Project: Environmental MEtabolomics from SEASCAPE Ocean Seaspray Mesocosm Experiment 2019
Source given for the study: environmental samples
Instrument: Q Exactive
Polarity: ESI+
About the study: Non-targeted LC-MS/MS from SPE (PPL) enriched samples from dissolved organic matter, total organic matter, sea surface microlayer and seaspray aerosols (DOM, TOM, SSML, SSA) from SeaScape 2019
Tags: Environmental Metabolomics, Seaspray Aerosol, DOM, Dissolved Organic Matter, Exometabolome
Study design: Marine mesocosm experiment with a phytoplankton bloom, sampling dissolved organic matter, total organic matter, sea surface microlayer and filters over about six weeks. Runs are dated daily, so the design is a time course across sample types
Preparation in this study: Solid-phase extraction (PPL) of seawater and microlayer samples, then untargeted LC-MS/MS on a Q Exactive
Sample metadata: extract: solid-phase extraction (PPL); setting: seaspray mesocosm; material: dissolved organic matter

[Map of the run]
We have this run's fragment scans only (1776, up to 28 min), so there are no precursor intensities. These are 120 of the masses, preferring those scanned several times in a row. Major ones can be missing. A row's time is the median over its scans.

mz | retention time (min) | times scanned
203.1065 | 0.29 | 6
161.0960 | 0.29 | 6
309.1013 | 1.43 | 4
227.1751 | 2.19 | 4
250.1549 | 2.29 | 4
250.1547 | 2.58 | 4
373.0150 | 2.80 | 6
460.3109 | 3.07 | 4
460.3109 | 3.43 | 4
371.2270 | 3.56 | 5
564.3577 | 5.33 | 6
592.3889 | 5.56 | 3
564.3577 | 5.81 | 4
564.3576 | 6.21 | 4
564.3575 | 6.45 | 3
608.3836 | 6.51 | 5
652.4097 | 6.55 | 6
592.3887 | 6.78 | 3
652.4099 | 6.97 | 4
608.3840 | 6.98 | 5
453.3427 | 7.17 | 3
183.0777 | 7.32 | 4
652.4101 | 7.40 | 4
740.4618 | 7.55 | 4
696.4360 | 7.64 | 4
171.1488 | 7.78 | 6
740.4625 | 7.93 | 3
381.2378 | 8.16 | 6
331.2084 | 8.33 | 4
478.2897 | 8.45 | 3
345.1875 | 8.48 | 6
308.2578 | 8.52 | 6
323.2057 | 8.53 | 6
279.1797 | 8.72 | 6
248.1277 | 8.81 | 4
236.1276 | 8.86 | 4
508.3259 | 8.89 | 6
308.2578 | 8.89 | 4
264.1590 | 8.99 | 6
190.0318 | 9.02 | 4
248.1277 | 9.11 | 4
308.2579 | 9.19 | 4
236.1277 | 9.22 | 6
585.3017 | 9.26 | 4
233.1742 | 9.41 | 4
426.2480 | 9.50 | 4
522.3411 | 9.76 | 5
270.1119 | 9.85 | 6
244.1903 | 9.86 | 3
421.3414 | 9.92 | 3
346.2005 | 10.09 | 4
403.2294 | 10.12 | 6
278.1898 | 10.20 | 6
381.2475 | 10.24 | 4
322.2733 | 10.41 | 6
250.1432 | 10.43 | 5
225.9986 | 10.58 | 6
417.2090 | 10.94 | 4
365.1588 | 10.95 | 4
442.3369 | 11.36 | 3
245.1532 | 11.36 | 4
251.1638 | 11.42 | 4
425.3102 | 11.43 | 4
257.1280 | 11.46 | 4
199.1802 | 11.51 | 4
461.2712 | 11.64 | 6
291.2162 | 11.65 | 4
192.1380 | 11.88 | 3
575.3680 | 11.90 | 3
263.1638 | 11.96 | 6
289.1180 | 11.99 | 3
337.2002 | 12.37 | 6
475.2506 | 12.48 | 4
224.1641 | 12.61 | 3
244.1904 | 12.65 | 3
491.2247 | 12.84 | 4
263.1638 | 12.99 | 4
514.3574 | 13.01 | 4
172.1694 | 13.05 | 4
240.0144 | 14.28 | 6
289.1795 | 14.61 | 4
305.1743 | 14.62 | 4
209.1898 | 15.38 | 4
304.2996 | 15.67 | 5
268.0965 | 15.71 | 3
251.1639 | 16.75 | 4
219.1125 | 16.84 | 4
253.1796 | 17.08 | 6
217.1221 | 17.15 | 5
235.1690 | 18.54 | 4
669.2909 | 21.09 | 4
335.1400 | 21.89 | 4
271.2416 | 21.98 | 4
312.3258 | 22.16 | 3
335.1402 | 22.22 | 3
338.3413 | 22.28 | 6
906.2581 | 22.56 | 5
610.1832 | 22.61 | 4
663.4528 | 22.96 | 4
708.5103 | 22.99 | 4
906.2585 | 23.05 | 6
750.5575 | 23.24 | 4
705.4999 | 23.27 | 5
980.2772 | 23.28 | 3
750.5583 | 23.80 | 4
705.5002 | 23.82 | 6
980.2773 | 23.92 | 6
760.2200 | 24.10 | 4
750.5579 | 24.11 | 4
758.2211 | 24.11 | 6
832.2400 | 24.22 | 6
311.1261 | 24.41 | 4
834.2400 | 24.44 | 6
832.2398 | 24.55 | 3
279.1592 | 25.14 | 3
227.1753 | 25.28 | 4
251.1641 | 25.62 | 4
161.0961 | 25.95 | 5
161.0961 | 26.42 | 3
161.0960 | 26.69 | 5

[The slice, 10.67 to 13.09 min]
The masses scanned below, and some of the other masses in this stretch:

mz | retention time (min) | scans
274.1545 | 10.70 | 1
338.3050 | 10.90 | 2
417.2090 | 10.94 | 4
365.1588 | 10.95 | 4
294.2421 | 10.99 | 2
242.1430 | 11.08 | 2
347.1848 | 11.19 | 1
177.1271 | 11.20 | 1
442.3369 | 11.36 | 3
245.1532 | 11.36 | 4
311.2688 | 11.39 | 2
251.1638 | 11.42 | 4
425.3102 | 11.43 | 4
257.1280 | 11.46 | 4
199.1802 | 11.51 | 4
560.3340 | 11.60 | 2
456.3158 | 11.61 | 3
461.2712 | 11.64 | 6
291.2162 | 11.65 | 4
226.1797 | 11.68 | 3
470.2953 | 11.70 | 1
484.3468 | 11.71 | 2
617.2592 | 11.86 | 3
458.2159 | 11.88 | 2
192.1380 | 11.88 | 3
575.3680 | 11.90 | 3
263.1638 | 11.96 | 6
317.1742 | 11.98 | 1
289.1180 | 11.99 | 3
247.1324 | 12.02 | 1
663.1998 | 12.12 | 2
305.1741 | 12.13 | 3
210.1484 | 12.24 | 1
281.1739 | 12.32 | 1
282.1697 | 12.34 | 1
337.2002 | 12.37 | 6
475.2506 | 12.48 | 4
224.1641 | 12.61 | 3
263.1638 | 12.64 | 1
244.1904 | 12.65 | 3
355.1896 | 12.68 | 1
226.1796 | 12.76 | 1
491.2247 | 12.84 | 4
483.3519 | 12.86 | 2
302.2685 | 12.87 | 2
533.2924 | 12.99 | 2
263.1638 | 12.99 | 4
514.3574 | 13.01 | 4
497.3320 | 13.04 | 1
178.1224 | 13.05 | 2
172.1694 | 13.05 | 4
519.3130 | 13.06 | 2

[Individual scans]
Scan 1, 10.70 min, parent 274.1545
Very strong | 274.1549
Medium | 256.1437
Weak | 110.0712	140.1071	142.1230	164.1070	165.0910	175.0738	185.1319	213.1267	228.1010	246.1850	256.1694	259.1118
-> Formula C15H19N3O2 ([M+H]+), rings plus double bonds: 8. No structure assigned.
Peak assignments: m/z 110.0712 C5H8N3+ (loss of C10H12O2); m/z 140.1071 C8H14NO+ (loss of C7H6N2O); m/z 142.1230 C8H16NO+ (loss of C7H4N2O); m/z 164.1070 C10H14NO+ (loss of C5H6N2O); m/z 165.0910 C10H13O2+ (loss of C5H7N3); m/z 175.0738 C9H9N3O+•; m/z 185.1319 C14H17+ (loss of CH3N3O2); m/z 228.1010 C14H14NO2+ (loss of CH6N2); m/z 256.1437 C15H18N3O+ (loss of H2O); m/z 274.1549 precursor

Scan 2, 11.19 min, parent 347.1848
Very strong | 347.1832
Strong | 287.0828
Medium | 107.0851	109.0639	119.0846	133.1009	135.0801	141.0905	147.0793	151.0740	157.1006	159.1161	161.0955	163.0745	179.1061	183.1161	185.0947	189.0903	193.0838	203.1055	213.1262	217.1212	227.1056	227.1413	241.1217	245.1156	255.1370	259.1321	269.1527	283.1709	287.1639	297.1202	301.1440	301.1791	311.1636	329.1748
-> Composition C20H27O5+; not identified further.
Peak assignments: m/z 107.0851 C8H11+; m/z 109.0639 C7H9O+; m/z 119.0846 C9H11+; m/z 133.1009 C10H13+; m/z 135.0801 C9H11O+; m/z 141.0905 C8H13O2+; m/z 147.0793 C10H11O+; m/z 157.1006 C12H13+ (loss of C8H14O5); m/z 159.1161 C12H15+ (loss of C8H12O5); m/z 161.0955 C11H13O+ (loss of C9H14O4); m/z 163.0745 C10H11O2+ (loss of C10H16O3); m/z 179.1061 C11H15O2+ (loss of C9H12O3); m/z 183.1161 C14H15+ (loss of C6H12O5); m/z 185.0947 C13H13O+ (loss of C7H14O4); m/z 189.0903 C12H13O2+ (loss of C8H14O3); m/z 203.1055 C13H15O2+ (loss of C7H12O3); m/z 213.1262 C15H17O+ (loss of C5H10O4); m/z 217.1212 C14H17O2+ (loss of C6H10O3); m/z 227.1056 C15H15O2+ (loss of C5H12O3); m/z 241.1217 C16H17O2+ (loss of C4H10O3); m/z 255.1370 C17H19O2+ (loss of C3H8O3); m/z 259.1321 C16H19O3+ (loss of C4H8O2); m/z 269.1527 C18H21O2+ (loss of C2H6O3); m/z 287.1639 C18H23O3+ (loss of C2H4O2); m/z 301.1791 C19H25O3+ (loss of CH2O2); m/z 311.1636 C20H23O3+ (loss of 2 H2O); m/z 329.1748 C20H25O4+ (loss of H2O); m/z 347.1832 precursor

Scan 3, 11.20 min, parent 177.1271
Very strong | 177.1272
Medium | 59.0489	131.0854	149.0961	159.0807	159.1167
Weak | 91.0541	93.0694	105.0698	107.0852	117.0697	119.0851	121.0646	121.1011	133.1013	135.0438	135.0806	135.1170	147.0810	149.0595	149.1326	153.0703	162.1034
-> Composition C12H17O+; not identified further.
Peak assignments: m/z 59.0489 C3H7O+ (loss of C9H10); m/z 91.0541 C7H7+ (loss of C5H10O); m/z 93.0694 C7H9+ (loss of C5H8O); m/z 105.0698 C8H9+ (loss of C4H8O); m/z 107.0852 C8H11+ (loss of C4H6O); m/z 117.0697 C9H9+ (loss of C3H8O); m/z 119.0851 C9H11+ (loss of C3H6O); m/z 121.0646 C8H9O+ (loss of C4H8); m/z 121.1011 C9H13+ (loss of C3H4O); m/z 131.0854 C10H11+ (loss of C2H6O); m/z 133.1013 C10H13+ (loss of C2H4O); m/z 135.0806 C9H11O+ (loss of C3H6); m/z 135.1170 C10H15+ (loss of C2H2O); m/z 147.0810 C10H11O+ (loss of C2H6); m/z 149.0961 C10H13O+ (loss of C2H4); m/z 149.1326 C11H17+ (loss of CO); m/z 159.1167 C12H15+ (loss of H2O); m/z 162.1034 C11H14O+•; m/z 177.1272 precursor

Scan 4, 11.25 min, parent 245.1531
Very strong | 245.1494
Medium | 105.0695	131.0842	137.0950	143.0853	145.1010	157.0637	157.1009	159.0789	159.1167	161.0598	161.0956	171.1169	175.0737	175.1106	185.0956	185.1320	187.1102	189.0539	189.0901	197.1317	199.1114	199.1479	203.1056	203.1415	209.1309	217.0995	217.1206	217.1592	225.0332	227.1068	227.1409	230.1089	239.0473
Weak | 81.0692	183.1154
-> Losses from the precursor: C2H4 to 217.1206, CH2O2 to 199.1479, C2H6O to 199.1114, C2H4O2 to 185.1320. By mass alone: 171.1169 C13H15+, 159.1167 C12H15+, 157.1009 C12H13+, 145.1010 C11H13+, 143.0853 C11H11+, 105.0695 C8H9+, 81.0692 C6H9+. No confident formula. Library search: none.

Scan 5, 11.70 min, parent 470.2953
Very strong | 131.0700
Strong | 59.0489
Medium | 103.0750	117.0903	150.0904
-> Ion C21H44NO10+, likely [M+NH4]+ of C21H40O10; structure open.
Peak assignments: m/z 59.0489 C3H7O+; m/z 103.0750 C5H11O2+; m/z 117.0903 C6H13O2+; m/z 131.0700 C6H11O3+; m/z 150.0904 C9H12NO+

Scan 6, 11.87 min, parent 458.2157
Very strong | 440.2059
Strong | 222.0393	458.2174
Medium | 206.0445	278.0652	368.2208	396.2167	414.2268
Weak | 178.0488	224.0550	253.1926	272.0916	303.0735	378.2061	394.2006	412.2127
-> Ion C25H32NO7+, likely [M+H]+ of C25H31NO7; structure open.
Candidates for C25H31NO7 [M+H]+, with the chance of each: 0.34 Thallusin, CC1(C)CCCC2(C)C1CCC1(C)OC(C(=O)O)=C(c3ccc(C(=O)O)nc3C(=O)O)CC12; 0.66 something else
Peak assignments: m/z 206.0445 C10H8NO4+; m/z 222.0393 C10H8NO5+; m/z 224.0550 C10H10NO5+; m/z 278.0652 C13H12NO6+ (loss of C12H20O); m/z 368.2208 C23H30NO3+ (loss of C2H2O4); m/z 396.2167 C24H30NO4+ (loss of CH2O3); m/z 414.2268 C24H32NO5+ (loss of CO2); m/z 440.2059 C25H30NO6+ (loss of H2O); m/z 458.2174 precursor

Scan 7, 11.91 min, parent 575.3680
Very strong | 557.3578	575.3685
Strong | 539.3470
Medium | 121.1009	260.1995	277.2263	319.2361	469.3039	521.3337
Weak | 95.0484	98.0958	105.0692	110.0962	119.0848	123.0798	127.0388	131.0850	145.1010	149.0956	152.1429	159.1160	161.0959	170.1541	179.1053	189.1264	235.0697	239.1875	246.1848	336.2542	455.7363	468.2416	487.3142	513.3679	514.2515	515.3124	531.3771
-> Best ion formula, uncertain: C32H51N2O7+.
Peak assignments: m/z 95.0484 C6H7O+; m/z 110.0962 C7H12N+; m/z 121.1009 C9H13+; m/z 123.0798 C8H11O+; m/z 179.1053 C11H15O2+; m/z 189.1264 C13H17O+; m/z 260.1995 C17H26NO+; m/z 277.2263 C17H29N2O+; m/z 469.3039 C28H41N2O4+ (loss of C4H10O3); m/z 487.3142 C28H43N2O5+ (loss of C4H8O2); m/z 513.3679 C31H49N2O4+ (loss of CH2O3); m/z 539.3470 C32H47N2O5+ (loss of 2 H2O); m/z 557.3578 C32H49N2O6+ (loss of H2O); m/z 575.3685 precursor

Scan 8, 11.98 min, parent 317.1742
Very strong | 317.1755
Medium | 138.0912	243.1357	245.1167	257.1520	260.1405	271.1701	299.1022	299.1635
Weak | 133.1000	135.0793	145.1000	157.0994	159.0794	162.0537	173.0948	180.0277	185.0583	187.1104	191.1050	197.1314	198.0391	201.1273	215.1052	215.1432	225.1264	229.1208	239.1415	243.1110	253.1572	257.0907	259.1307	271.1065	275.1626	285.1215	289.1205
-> Composition C19H25O4+; not identified further.

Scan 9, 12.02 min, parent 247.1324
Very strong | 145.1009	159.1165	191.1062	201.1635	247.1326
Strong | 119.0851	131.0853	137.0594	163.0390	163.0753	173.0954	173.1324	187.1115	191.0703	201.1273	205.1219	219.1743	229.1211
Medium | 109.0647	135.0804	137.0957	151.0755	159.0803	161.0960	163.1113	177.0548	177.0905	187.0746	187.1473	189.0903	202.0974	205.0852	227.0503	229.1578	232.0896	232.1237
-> Composition C15H19O3+; not identified further.
Peak assignments: m/z 109.0647 C7H9O+ (loss of C8H10O2); m/z 119.0851 C9H11+ (loss of C6H8O3); m/z 131.0853 C10H11+ (loss of C5H8O3); m/z 135.0804 C9H11O+ (loss of C6H8O2); m/z 137.0594 C8H9O2+ (loss of C7H10O); m/z 137.0957 C9H13O+ (loss of C6H6O2); m/z 145.1009 C11H13+ (loss of C4H6O3); m/z 151.0755 C9H11O2+ (loss of C6H8O); m/z 159.0803 C11H11O+ (loss of C4H8O2); m/z 159.1165 C12H15+ (loss of C3H4O3); m/z 161.0960 C11H13O+ (loss of C4H6O2); m/z 163.0390 C9H7O3+ (loss of C6H12); m/z 163.0753 C10H11O2+ (loss of C5H8O); m/z 163.1113 C11H15O+ (loss of C4H4O2); m/z 173.0954 C12H13O+ (loss of C3H6O2); m/z 173.1324 C13H17+ (loss of C2H2O3); m/z 177.0548 C10H9O3+ (loss of C5H10); m/z 177.0905 C11H13O2+ (loss of C4H6O); m/z 187.0746 C12H11O2+ (loss of C3H8O); m/z 187.1115 C13H15O+ (loss of C2H4O2); m/z 189.0903 C12H13O2+ (loss of C3H6O); m/z 191.0703 C11H11O3+ (loss of C4H8); m/z 191.1062 C12H15O2+ (loss of C3H4O); m/z 201.1273 C14H17O+ (loss of CH2O2); m/z 202.0974 C13H14O2+•; m/z 205.0852 C12H13O3+ (loss of C3H6); m/z 205.1219 C13H17O2+ (loss of C2H2O); m/z 229.1211 C15H17O2+ (loss of H2O); m/z 247.1326 precursor

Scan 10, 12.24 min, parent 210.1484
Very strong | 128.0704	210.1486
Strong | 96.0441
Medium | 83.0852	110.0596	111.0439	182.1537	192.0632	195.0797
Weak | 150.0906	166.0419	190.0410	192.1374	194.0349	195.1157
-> Composition C12H20NO2+; not identified further.
Peak assignments: m/z 83.0852 C6H11+ (loss of C6H9NO2); m/z 96.0441 C5H6NO+ (loss of C7H14O); m/z 110.0596 C6H8NO+ (loss of C6H12O); m/z 111.0439 C6H7O2+ (loss of C6H13N); m/z 128.0704 C6H10NO2+ (loss of C6H10); m/z 182.1537 C11H20NO+ (loss of CO); m/z 210.1486 precursor

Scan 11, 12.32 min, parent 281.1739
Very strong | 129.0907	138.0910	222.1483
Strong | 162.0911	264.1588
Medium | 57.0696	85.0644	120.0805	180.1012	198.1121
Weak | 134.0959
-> Best ion formula, uncertain: C16H25O4+. Another ion of the same compound would help confirm this. Much of the strong signal is not assigned to this ion.

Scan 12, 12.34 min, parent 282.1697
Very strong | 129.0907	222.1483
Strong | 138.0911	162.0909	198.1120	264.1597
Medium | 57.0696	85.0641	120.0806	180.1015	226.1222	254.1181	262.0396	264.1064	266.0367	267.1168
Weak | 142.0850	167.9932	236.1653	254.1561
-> Ion C15H24NO4+, likely [M+H]+ of C15H23NO4; structure open.
Peak assignments: m/z 57.0696 C4H9+; m/z 85.0641 C5H9O+ (loss of C10H15NO3); m/z 120.0806 C8H10N+ (loss of C7H14O4); m/z 129.0907 C7H13O2+ (loss of C8H11NO2); m/z 138.0911 C8H12NO+ (loss of C7H12O3); m/z 142.0850 C7H12NO2+ (loss of C8H12O2); m/z 162.0909 C10H12NO+ (loss of C5H12O3); m/z 180.1015 C10H14NO2+ (loss of C5H10O2); m/z 198.1120 C10H16NO3+ (loss of C5H8O); m/z 222.1483 C13H20NO2+ (loss of C2H4O2); m/z 264.1597 C15H22NO3+ (loss of H2O)

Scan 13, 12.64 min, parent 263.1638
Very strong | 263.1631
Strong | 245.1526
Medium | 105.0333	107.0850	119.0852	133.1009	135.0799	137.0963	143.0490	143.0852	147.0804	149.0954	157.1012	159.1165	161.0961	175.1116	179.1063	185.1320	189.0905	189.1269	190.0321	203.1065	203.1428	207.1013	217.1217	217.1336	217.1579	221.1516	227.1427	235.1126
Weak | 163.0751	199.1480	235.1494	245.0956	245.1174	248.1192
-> Composition C16H23O3+; not identified further.
Peak assignments: m/z 105.0333 C7H5O+ (loss of C9H18O2); m/z 107.0850 C8H11+ (loss of C8H12O3); m/z 119.0852 C9H11+ (loss of C7H12O3); m/z 133.1009 C10H13+ (loss of C6H10O3); m/z 135.0799 C9H11O+ (loss of C7H12O2); m/z 137.0963 C9H13O+ (loss of C7H10O2); m/z 143.0490 C10H7O+; m/z 143.0852 C11H11+ (loss of C5H12O3); m/z 147.0804 C10H11O+ (loss of C6H12O2); m/z 149.0954 C10H13O+ (loss of C6H10O2); m/z 157.1012 C12H13+ (loss of C4H10O3); m/z 159.1165 C12H15+ (loss of C4H8O3); m/z 161.0961 C11H13O+ (loss of C5H10O2); m/z 163.0751 C10H11O2+ (loss of C6H12O); m/z 175.1116 C12H15O+ (loss of C4H8O2); m/z 179.1063 C11H15O2+ (loss of C5H8O); m/z 185.1320 C14H17+ (loss of C2H6O3); m/z 189.0905 C12H13O2+ (loss of C4H10O); m/z 189.1269 C13H17O+ (loss of C3H6O2); m/z 199.1480 C15H19+ (loss of CH2O2 + H2O); m/z 203.1065 C13H15O2+ (loss of C3H8O); m/z 203.1428 C14H19O+ (loss of C2H4O2); m/z 207.1013 C12H15O3+ (loss of C4H8); m/z 217.1217 C14H17O2+ (loss of C2H6O); m/z 217.1579 C15H21O+ (loss of CH2O2); m/z 227.1427 C16H19O+ (loss of 2 H2O); m/z 245.1526 C16H21O2+ (loss of H2O); m/z 263.1631 precursor

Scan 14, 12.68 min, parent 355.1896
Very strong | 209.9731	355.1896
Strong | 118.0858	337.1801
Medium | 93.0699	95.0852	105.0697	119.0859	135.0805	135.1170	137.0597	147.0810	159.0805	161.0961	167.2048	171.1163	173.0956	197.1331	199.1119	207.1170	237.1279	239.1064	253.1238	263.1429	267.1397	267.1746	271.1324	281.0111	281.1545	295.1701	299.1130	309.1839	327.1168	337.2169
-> Composition C22H27O4+; not identified further.

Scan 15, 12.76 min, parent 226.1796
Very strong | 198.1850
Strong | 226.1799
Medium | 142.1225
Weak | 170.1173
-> Composition C13H24NO2+; not identified further. Class: Fatty Acyls.
Peak assignments: m/z 142.1225 C8H16NO+ (loss of C5H8O); m/z 170.1173 C9H16NO2+ (loss of C4H8); m/z 198.1850 C12H24NO+ (loss of CO); m/z 226.1799 precursor

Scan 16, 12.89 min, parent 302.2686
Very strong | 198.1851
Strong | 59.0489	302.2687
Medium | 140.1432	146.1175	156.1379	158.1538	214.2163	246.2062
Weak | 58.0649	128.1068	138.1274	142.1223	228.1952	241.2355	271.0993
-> Composition C17H36NO3+; not identified further.
Peak assignments: m/z 59.0489 C3H7O+; m/z 128.1068 C7H14NO+ (loss of C10H22O2); m/z 140.1432 C9H18N+ (loss of C8H18O3); m/z 146.1175 C7H16NO2+ (loss of C10H20O); m/z 156.1379 C9H18NO+ (loss of C8H18O2); m/z 158.1538 C9H20NO+ (loss of C8H16O2); m/z 198.1851 C12H24NO+ (loss of C5H12O2); m/z 214.2163 C13H28NO+ (loss of C4H8O2); m/z 246.2062 C13H28NO3+ (loss of C4H8); m/z 302.2687 precursor

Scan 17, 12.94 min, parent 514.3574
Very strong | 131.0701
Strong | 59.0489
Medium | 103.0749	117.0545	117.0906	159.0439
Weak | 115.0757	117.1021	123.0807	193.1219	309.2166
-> Ion C24H52NO10+, likely [M+NH4]+ of C24H48O10; structure open.
Candidates for C24H48O10 [M+NH4]+, with the chance of each: 0.16 CC(O)COC(C)COC(C)COC(C)COC(C)COC(C)COC(C)COC(C)C(=O)O (in silico); 0.08 CC(O)COC(C)COC(C)COC(C)C(=O)OC(C)COC(C)COC(C)COC(C)CO; 0.04 CC(O)COC(C)COC(C)COC(C)COC(C)COC(C)COC(C)COCCC(=O)O; 0.72 something else
Peak assignments: m/z 59.0489 C3H7O+; m/z 103.0749 C5H11O2+; m/z 117.0545 C5H9O3+; m/z 117.0906 C6H13O2+; m/z 131.0701 C6H11O3+; m/z 159.0439 C10H7O2+

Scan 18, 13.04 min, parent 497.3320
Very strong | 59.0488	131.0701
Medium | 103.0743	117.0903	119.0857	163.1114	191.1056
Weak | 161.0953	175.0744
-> Comes out with scan 17, and together they fit one molecule, C24H48O10, as [M+NH4]+ there and [M+H]+ here. That would make the ion C24H49O10+.
Peak assignments: m/z 59.0488 C3H7O+; m/z 103.0743 C5H11O2+; m/z 117.0903 C6H13O2+; m/z 119.0857 C9H11+; m/z 131.0701 C6H11O3+; m/z 161.0953 C11H13O+; m/z 163.1114 C11H15O+; m/z 175.0744 C11H11O2+; m/z 191.1056 C12H15O2+

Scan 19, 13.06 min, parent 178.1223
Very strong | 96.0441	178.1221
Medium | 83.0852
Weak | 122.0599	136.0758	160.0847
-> Composition C11H16NO+; not identified further.
Peak assignments: m/z 83.0852 C6H11+ (loss of C5H5NO); m/z 96.0441 C5H6NO+ (loss of C6H10); m/z 122.0599 C7H8NO+ (loss of C4H8); m/z 178.1221 precursor

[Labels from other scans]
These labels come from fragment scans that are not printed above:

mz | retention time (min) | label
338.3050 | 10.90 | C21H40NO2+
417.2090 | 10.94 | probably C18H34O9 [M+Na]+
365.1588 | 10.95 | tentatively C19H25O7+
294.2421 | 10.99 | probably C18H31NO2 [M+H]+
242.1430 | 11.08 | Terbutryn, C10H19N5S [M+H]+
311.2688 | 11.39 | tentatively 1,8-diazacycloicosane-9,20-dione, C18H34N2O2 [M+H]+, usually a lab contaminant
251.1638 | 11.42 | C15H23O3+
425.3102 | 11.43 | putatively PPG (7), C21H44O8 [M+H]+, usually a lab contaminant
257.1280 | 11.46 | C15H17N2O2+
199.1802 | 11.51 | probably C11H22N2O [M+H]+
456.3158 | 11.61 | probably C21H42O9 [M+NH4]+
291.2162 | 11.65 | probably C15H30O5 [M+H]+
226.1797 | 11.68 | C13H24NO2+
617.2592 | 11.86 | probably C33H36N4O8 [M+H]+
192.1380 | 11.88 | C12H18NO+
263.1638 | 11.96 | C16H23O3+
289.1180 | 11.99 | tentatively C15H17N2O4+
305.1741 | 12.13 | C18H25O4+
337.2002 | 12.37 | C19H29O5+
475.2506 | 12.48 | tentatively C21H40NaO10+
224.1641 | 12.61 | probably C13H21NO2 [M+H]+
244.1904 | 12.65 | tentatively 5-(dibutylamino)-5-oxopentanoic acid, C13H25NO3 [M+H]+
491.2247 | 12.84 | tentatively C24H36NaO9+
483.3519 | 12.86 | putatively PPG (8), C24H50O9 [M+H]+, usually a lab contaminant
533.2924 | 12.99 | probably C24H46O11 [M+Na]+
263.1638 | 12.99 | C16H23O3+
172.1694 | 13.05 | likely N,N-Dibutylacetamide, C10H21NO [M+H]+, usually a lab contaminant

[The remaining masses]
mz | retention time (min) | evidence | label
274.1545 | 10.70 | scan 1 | probably C15H19N3O2 [M+H]+
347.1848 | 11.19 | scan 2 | C20H27O5+
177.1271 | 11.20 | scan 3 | C12H17O+
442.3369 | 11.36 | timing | probably [M+NH4]+ of the molecule that gives 425.3102 (putatively PPG (7)), usually a lab contaminant
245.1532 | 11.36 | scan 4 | unlabelled
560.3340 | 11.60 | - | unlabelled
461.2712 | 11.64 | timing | probably [M+Na]+ of the molecule that gives 456.3158 (C21H42O9)
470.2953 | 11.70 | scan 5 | probably C21H40O10 [M+NH4]+
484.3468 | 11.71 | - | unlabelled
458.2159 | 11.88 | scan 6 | probably C25H31NO7 [M+H]+
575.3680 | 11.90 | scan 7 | tentatively C32H51N2O7+
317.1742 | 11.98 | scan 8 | probably C19H25O4+
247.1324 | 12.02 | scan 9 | C15H19O3+
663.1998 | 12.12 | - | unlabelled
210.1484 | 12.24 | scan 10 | C12H20NO2+
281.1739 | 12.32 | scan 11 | tentatively C16H25O4+ (the spectrum may be mixed)
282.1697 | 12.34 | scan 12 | probably C15H23NO4 [M+H]+
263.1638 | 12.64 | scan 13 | C16H23O3+
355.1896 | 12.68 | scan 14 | probably C22H27O4+
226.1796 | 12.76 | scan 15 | C13H24NO2+
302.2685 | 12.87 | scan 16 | C17H36NO3+
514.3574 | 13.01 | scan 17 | probably C24H48O10 [M+NH4]+
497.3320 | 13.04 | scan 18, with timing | probably [M+H]+ of the molecule that gives 514.3574 (C24H48O10)
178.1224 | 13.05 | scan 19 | C11H16NO+
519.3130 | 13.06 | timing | probably [M+Na]+ of the molecule that gives 514.3574 (C24H48O10)

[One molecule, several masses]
- At 11.43 min, 2 masses probably come from one molecule, putatively PPG (7) (C21H44O8), usually a lab contaminant: 425.3102 [M+H]+ and 442.3369 [M+NH4]+.
- At 11.61 min, 2 masses probably come from one molecule, C21H42O9: 456.3158 [M+NH4]+ and 461.2712 [M+Na]+.
- At 13.01 min, 3 masses probably come from one molecule, C24H48O10: 514.3574 [M+NH4]+, 497.3320 [M+H]+ and 519.3130 [M+Na]+.